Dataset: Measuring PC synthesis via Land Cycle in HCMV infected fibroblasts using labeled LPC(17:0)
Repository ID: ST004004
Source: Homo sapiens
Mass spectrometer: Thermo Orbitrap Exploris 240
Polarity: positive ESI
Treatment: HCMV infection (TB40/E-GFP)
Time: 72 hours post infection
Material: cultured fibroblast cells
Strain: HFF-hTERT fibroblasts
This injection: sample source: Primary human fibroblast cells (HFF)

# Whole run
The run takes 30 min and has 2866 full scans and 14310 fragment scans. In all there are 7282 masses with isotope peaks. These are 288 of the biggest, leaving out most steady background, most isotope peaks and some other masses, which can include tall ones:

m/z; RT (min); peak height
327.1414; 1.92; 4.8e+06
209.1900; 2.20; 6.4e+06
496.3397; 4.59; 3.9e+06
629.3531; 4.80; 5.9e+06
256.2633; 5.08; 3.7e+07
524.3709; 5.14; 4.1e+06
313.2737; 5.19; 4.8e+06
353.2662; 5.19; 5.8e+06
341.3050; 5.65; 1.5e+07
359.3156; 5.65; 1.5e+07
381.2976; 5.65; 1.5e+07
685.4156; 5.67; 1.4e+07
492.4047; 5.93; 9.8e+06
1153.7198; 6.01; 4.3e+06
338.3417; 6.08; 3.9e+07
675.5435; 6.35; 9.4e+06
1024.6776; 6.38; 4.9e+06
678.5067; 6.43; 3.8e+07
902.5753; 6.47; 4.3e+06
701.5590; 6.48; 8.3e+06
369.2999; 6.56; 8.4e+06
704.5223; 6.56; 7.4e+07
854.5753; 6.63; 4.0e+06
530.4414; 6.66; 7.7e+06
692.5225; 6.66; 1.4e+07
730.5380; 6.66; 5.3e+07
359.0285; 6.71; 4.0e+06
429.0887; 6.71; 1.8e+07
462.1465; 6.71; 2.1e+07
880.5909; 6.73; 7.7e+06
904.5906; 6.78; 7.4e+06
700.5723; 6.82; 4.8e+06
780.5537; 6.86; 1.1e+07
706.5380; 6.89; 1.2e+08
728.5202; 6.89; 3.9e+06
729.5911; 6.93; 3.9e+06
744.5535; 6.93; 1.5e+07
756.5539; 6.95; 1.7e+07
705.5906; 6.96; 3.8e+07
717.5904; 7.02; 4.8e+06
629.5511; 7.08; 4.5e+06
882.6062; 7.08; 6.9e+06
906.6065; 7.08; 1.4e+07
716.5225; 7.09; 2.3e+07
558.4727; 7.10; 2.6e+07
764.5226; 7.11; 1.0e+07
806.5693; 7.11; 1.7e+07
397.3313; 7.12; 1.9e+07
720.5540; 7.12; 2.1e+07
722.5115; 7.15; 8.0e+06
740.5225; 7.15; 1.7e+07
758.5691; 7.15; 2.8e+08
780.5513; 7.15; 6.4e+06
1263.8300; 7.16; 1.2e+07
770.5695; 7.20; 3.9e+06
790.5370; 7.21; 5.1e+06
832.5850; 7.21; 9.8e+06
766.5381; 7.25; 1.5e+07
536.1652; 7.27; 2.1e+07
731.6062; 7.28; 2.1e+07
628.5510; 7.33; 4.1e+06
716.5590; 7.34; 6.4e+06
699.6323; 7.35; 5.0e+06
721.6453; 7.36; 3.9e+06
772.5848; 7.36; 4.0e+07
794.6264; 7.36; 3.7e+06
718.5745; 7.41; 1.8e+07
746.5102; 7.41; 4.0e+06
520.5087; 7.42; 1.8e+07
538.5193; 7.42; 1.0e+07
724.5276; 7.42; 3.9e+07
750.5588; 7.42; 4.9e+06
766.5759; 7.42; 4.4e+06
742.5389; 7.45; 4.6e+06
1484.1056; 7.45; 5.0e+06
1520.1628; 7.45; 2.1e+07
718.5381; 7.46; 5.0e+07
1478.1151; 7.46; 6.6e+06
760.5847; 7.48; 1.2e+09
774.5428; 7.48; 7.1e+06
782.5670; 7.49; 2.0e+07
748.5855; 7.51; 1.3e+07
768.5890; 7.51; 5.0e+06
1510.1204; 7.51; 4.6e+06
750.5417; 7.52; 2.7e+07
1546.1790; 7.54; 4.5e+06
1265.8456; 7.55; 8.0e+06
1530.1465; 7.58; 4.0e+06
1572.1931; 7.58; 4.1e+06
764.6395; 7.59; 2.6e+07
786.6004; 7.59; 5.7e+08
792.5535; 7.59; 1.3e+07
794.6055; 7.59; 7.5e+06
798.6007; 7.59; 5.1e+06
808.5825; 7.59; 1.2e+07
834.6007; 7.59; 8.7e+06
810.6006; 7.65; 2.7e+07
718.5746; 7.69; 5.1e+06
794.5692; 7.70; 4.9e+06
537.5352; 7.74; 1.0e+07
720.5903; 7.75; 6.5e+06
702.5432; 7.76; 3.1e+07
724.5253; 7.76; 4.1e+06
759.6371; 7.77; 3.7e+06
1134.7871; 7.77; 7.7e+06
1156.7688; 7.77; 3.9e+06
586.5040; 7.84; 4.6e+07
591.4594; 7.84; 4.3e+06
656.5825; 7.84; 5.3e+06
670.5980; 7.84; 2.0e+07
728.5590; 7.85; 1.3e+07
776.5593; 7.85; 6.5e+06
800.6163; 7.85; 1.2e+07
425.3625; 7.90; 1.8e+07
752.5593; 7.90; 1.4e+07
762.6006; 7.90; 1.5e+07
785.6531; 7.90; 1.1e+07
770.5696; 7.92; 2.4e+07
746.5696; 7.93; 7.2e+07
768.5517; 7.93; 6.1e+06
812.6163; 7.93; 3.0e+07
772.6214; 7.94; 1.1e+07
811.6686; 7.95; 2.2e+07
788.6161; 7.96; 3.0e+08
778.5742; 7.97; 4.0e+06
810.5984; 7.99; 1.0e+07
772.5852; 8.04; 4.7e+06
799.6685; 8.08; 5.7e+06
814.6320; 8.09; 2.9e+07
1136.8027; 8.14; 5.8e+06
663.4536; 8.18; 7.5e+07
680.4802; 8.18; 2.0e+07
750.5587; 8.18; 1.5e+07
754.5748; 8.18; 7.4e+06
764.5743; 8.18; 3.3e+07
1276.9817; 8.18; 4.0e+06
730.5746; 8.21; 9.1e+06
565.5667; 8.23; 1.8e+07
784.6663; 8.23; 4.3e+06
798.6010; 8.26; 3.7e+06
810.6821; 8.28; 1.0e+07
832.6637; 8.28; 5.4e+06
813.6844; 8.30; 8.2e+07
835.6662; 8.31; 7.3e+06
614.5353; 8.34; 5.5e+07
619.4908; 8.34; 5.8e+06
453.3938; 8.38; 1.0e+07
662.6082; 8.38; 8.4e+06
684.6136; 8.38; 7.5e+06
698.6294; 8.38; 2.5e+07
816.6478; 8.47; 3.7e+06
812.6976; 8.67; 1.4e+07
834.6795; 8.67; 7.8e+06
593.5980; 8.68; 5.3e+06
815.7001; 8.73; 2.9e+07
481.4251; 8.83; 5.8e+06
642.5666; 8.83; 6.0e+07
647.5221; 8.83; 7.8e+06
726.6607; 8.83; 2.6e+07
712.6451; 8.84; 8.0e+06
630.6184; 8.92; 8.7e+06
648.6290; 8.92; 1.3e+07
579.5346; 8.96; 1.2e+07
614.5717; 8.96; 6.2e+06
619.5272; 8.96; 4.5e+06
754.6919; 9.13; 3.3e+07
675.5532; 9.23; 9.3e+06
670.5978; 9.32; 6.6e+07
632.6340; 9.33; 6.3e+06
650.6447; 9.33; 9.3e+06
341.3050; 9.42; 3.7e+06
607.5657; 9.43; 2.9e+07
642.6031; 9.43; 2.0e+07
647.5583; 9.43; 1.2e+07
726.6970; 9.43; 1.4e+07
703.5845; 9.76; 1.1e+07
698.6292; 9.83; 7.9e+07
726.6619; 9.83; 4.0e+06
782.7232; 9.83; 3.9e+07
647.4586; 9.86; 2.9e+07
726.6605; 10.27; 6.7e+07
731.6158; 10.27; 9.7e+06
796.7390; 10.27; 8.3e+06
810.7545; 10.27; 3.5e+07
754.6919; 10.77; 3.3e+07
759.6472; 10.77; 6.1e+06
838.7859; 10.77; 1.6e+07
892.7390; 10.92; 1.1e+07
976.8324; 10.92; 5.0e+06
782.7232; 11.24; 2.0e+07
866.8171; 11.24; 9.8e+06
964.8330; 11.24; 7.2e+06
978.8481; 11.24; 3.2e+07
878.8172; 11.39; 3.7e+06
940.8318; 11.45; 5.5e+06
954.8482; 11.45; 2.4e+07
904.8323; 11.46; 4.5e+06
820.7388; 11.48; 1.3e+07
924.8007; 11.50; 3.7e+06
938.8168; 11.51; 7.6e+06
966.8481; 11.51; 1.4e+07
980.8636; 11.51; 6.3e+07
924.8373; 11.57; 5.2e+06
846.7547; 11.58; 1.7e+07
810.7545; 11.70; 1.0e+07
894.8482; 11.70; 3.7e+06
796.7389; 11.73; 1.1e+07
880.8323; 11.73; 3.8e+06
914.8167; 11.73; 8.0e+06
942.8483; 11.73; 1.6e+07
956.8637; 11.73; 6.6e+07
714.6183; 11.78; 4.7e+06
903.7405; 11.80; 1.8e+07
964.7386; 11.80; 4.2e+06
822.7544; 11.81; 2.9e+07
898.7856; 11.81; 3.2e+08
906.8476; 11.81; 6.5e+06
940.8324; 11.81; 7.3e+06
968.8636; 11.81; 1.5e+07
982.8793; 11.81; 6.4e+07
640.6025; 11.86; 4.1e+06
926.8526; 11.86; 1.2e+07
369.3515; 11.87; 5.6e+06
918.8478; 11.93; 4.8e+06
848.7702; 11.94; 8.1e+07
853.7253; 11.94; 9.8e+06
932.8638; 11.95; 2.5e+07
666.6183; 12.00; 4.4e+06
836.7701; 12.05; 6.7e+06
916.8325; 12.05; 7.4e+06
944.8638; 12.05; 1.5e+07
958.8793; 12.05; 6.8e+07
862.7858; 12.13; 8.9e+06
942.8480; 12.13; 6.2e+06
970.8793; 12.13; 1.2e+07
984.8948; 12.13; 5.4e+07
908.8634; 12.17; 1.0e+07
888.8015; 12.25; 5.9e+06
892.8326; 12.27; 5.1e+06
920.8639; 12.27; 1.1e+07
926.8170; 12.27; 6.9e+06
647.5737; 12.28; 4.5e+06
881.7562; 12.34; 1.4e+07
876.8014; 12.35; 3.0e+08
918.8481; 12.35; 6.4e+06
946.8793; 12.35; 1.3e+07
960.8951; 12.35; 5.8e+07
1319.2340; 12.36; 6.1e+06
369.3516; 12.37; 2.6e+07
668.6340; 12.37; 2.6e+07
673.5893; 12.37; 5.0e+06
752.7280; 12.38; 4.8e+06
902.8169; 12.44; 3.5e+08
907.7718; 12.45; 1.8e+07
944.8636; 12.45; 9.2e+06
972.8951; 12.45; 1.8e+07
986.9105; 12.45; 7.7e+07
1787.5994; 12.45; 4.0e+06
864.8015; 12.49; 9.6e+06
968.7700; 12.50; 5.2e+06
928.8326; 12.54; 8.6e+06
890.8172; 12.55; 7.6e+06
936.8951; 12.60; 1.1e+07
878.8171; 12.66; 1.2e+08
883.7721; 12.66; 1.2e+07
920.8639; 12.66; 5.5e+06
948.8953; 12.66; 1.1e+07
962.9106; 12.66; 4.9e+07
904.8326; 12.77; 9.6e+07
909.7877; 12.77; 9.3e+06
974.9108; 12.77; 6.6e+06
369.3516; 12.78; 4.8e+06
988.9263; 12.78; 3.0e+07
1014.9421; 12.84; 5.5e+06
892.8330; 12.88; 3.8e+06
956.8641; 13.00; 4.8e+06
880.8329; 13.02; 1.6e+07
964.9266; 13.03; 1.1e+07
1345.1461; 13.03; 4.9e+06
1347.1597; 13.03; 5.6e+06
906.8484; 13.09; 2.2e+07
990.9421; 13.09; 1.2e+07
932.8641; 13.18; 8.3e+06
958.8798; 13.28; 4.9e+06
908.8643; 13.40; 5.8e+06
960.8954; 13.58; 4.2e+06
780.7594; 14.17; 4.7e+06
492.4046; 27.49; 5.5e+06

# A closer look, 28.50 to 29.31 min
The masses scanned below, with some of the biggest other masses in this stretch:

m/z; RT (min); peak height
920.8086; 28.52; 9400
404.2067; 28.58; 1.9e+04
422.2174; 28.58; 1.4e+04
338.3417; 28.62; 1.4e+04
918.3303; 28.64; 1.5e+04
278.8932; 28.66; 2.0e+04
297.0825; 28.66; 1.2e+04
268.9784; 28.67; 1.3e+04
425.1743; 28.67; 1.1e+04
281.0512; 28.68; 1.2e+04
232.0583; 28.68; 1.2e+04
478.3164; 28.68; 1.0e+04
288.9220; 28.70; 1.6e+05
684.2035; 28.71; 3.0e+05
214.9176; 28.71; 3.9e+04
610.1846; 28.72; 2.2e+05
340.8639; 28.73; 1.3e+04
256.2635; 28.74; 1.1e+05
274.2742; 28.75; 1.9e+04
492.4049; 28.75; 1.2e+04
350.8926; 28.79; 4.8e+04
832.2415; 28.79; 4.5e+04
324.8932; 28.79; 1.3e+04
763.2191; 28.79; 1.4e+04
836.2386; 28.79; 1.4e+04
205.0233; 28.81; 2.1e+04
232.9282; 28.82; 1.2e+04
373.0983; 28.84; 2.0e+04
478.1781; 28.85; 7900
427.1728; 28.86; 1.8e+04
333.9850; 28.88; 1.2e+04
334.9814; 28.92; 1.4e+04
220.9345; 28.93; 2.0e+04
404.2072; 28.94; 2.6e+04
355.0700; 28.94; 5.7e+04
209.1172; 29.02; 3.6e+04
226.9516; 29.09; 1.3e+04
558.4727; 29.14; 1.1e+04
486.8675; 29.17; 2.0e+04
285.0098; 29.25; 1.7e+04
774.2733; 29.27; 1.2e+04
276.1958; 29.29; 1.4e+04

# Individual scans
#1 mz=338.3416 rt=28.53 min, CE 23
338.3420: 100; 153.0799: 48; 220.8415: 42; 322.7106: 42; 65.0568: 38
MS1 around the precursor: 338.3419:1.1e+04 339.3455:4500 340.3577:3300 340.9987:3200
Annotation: The ion is C22H44NO+. This scan alone may not settle the call. Some main peaks are unassigned, so the spectrum may be mixed.

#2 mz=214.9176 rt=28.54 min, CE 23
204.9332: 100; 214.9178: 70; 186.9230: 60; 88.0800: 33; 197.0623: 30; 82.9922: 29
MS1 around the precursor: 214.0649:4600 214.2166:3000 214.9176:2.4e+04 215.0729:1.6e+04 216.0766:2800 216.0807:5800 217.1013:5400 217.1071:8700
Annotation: Tentative composition C5HClNaO4S+. This scan alone may not settle the call. Some main peaks are unassigned, so the spectrum may be mixed.

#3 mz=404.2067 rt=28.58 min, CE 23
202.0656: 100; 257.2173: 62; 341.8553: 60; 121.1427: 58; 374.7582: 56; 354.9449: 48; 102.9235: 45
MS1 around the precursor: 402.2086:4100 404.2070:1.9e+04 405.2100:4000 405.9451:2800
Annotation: Tentative composition C22H30NO6+. This ion alone may not settle the call. Some main peaks are unassigned, so the spectrum may be mixed.

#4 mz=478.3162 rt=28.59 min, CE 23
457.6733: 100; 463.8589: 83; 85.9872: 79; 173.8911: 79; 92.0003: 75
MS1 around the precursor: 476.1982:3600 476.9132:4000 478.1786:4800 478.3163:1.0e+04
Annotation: Tentative composition C27H44NO6+. This scan alone may not settle the call. Some main peaks are unassigned, so the spectrum may be mixed.

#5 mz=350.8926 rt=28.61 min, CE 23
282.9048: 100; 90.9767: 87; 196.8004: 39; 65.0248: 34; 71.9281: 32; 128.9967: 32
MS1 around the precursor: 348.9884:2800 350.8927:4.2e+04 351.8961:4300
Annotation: Likely inorganic or metal-containing ion.

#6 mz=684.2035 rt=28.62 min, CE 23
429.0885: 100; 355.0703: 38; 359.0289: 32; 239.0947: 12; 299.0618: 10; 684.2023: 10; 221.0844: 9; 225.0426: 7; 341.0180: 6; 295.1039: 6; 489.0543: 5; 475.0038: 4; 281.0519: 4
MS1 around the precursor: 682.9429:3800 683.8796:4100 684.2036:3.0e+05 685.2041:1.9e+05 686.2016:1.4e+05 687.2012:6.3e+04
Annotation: Likely siloxane background ion.

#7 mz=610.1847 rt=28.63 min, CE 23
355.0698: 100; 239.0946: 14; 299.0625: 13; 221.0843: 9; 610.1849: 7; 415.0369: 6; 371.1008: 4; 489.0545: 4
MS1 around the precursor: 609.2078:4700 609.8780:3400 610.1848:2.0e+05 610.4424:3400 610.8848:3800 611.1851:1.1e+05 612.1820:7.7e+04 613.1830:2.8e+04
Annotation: Likely siloxane background ion.

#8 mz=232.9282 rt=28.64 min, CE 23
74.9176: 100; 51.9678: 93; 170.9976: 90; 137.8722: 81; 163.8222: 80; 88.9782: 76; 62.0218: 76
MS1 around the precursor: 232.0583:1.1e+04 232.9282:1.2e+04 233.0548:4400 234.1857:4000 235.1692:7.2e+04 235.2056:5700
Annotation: Likely inorganic or metal-containing ion.

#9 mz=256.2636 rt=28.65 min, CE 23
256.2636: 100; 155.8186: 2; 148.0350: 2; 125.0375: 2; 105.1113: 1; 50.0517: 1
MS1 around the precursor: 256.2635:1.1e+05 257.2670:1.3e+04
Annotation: Tentative composition C16H34NO+.

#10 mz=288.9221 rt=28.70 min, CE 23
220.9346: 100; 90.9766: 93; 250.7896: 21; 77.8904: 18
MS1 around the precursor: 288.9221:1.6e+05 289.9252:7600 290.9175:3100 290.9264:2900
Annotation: Likely inorganic or metal-containing ion.

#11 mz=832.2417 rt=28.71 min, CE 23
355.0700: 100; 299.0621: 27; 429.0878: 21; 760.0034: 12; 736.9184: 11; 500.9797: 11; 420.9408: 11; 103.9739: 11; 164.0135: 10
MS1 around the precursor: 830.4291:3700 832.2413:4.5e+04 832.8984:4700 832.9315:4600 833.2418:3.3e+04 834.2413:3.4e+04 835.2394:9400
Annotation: Likely siloxane background ion. This scan alone may not settle the call.

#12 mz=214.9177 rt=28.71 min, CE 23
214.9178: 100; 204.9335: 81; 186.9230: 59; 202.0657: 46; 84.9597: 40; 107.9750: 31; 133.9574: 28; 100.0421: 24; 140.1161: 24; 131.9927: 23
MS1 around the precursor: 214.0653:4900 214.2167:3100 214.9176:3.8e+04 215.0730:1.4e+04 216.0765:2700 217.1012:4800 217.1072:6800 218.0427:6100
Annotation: Likely inorganic or metal-containing ion.

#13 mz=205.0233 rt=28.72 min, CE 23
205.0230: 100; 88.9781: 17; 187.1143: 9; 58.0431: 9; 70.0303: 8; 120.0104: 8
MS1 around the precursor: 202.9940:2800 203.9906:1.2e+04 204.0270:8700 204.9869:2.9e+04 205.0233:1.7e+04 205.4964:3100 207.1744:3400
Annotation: Likely inorganic or metal-containing ion. This scan alone may not settle the call. The spectrum may be mixed.

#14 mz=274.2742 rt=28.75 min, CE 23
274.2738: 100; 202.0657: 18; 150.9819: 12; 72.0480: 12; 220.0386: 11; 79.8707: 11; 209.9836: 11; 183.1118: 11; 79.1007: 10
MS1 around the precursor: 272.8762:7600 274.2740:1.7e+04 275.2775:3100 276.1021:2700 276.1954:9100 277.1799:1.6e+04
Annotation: Tentative composition C16H36NO2+. This scan alone may not settle the call.

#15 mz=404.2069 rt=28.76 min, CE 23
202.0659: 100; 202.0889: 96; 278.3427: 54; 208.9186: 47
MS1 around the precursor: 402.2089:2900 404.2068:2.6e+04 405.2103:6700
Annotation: Tentative composition C22H30NO6+. Some main peaks are unassigned, so the spectrum may be mixed.

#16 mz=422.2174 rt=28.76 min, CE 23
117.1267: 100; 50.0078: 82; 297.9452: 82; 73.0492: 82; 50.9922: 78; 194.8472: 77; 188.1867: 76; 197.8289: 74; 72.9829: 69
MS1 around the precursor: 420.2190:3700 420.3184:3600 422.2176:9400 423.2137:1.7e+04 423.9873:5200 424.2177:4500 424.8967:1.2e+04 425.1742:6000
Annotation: Tentative composition C22H32NO7+. This scan alone may not settle the call. Some main peaks are unassigned, so the spectrum may be mixed.

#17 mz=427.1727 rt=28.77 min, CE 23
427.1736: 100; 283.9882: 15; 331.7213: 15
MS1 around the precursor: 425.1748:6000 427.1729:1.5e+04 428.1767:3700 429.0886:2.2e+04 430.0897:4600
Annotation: Tentative composition C22H28NaO7+. This ion alone may not settle the call.

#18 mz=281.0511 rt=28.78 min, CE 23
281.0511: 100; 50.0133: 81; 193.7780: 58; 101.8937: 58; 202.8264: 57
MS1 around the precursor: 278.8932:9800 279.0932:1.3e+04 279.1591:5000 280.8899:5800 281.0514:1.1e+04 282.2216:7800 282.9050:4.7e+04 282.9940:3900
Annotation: Likely inorganic or metal-containing ion.

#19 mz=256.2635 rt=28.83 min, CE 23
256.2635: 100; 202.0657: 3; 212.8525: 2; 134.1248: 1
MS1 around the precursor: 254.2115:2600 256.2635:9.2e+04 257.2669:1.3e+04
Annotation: Tentative composition C16H34NO+.

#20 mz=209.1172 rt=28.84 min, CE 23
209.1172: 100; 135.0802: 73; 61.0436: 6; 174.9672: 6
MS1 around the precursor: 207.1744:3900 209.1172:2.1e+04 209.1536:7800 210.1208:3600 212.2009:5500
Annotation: The ion is C12H17O3+.
Peak formulas, by exact mass: 209.1172 precursor | 135.0802 C9H11O+ loss of C3H6O2

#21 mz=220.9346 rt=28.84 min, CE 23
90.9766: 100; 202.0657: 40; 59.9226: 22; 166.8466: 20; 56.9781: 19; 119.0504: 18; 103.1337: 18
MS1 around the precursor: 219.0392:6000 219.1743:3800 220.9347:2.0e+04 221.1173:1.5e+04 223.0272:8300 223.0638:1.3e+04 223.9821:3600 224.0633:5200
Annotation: Likely inorganic or metal-containing ion.

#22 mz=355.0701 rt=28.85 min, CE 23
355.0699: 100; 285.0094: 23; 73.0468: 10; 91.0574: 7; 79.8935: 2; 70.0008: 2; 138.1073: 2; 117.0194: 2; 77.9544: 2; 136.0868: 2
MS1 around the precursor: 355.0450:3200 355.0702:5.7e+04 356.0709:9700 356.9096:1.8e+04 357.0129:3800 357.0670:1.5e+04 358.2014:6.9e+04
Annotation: Likely siloxane background ion.

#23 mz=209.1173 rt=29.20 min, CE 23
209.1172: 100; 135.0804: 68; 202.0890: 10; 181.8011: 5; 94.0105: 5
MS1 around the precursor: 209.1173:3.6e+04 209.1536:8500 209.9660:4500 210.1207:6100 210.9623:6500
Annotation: The ion is C12H17O3+.
Peak formulas, by exact mass: 209.1172 precursor | 135.0804 C9H11O+ loss of C3H6O2

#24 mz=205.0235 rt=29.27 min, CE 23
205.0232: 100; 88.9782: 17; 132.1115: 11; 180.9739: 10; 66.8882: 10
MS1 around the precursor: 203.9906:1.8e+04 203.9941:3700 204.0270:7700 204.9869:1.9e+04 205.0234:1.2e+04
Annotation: Likely inorganic or metal-containing ion. The spectrum may be mixed.

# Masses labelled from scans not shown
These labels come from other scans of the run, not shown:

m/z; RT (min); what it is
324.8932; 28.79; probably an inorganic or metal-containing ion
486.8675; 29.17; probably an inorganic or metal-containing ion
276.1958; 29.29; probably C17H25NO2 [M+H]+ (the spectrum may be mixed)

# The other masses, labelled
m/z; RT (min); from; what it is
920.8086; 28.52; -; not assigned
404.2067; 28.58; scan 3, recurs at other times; tentatively C22H30NO6+ (the spectrum may be mixed) (perhaps background, or a peak's tail)
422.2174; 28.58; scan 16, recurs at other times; tentatively C22H32NO7+ (the spectrum may be mixed) (perhaps background, or a peak's tail)
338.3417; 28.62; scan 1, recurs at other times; probably C22H44NO+ (the spectrum may be mixed) (perhaps background, or a peak's tail)
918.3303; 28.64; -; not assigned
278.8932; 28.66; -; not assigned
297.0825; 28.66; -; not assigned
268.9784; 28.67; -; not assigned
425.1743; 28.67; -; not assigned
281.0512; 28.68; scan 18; probably an inorganic or metal-containing ion
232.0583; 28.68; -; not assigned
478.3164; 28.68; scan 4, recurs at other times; tentatively C27H44NO6+ (the spectrum may be mixed) (perhaps background, or a peak's tail)
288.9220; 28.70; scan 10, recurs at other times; probably an inorganic or metal-containing ion (perhaps background, or a peak's tail)
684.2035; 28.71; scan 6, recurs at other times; probably a siloxane background ion (perhaps background, or a peak's tail)
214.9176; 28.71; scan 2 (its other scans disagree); tentatively C5HClNaO4S+ (the spectrum may be mixed)
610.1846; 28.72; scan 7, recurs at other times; probably a siloxane background ion (perhaps background, or a peak's tail)
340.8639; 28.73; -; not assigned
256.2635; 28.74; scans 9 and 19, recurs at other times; tentatively C16H34NO+ (perhaps background, or a peak's tail)
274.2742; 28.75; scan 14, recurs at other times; tentatively C16H36NO2+ (perhaps background, or a peak's tail)
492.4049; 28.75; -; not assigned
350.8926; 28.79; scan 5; probably an inorganic or metal-containing ion
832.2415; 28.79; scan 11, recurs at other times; probably a siloxane background ion (perhaps background, or a peak's tail)
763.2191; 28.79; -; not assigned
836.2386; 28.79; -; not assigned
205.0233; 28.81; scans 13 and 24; probably an inorganic or metal-containing ion
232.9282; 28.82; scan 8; probably an inorganic or metal-containing ion
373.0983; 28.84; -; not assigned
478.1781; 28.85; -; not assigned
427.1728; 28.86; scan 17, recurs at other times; tentatively C22H28NaO7+ (perhaps background, or a peak's tail)
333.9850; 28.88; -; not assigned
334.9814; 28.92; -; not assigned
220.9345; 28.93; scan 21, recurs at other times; probably an inorganic or metal-containing ion (perhaps background, or a peak's tail)
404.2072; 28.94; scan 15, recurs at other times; tentatively C22H30NO6+ (the spectrum may be mixed) (perhaps background, or a peak's tail)
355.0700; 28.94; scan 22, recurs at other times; probably a siloxane background ion (perhaps background, or a peak's tail)
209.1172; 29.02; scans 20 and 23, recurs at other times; C12H17O3+ (perhaps background, or a peak's tail)
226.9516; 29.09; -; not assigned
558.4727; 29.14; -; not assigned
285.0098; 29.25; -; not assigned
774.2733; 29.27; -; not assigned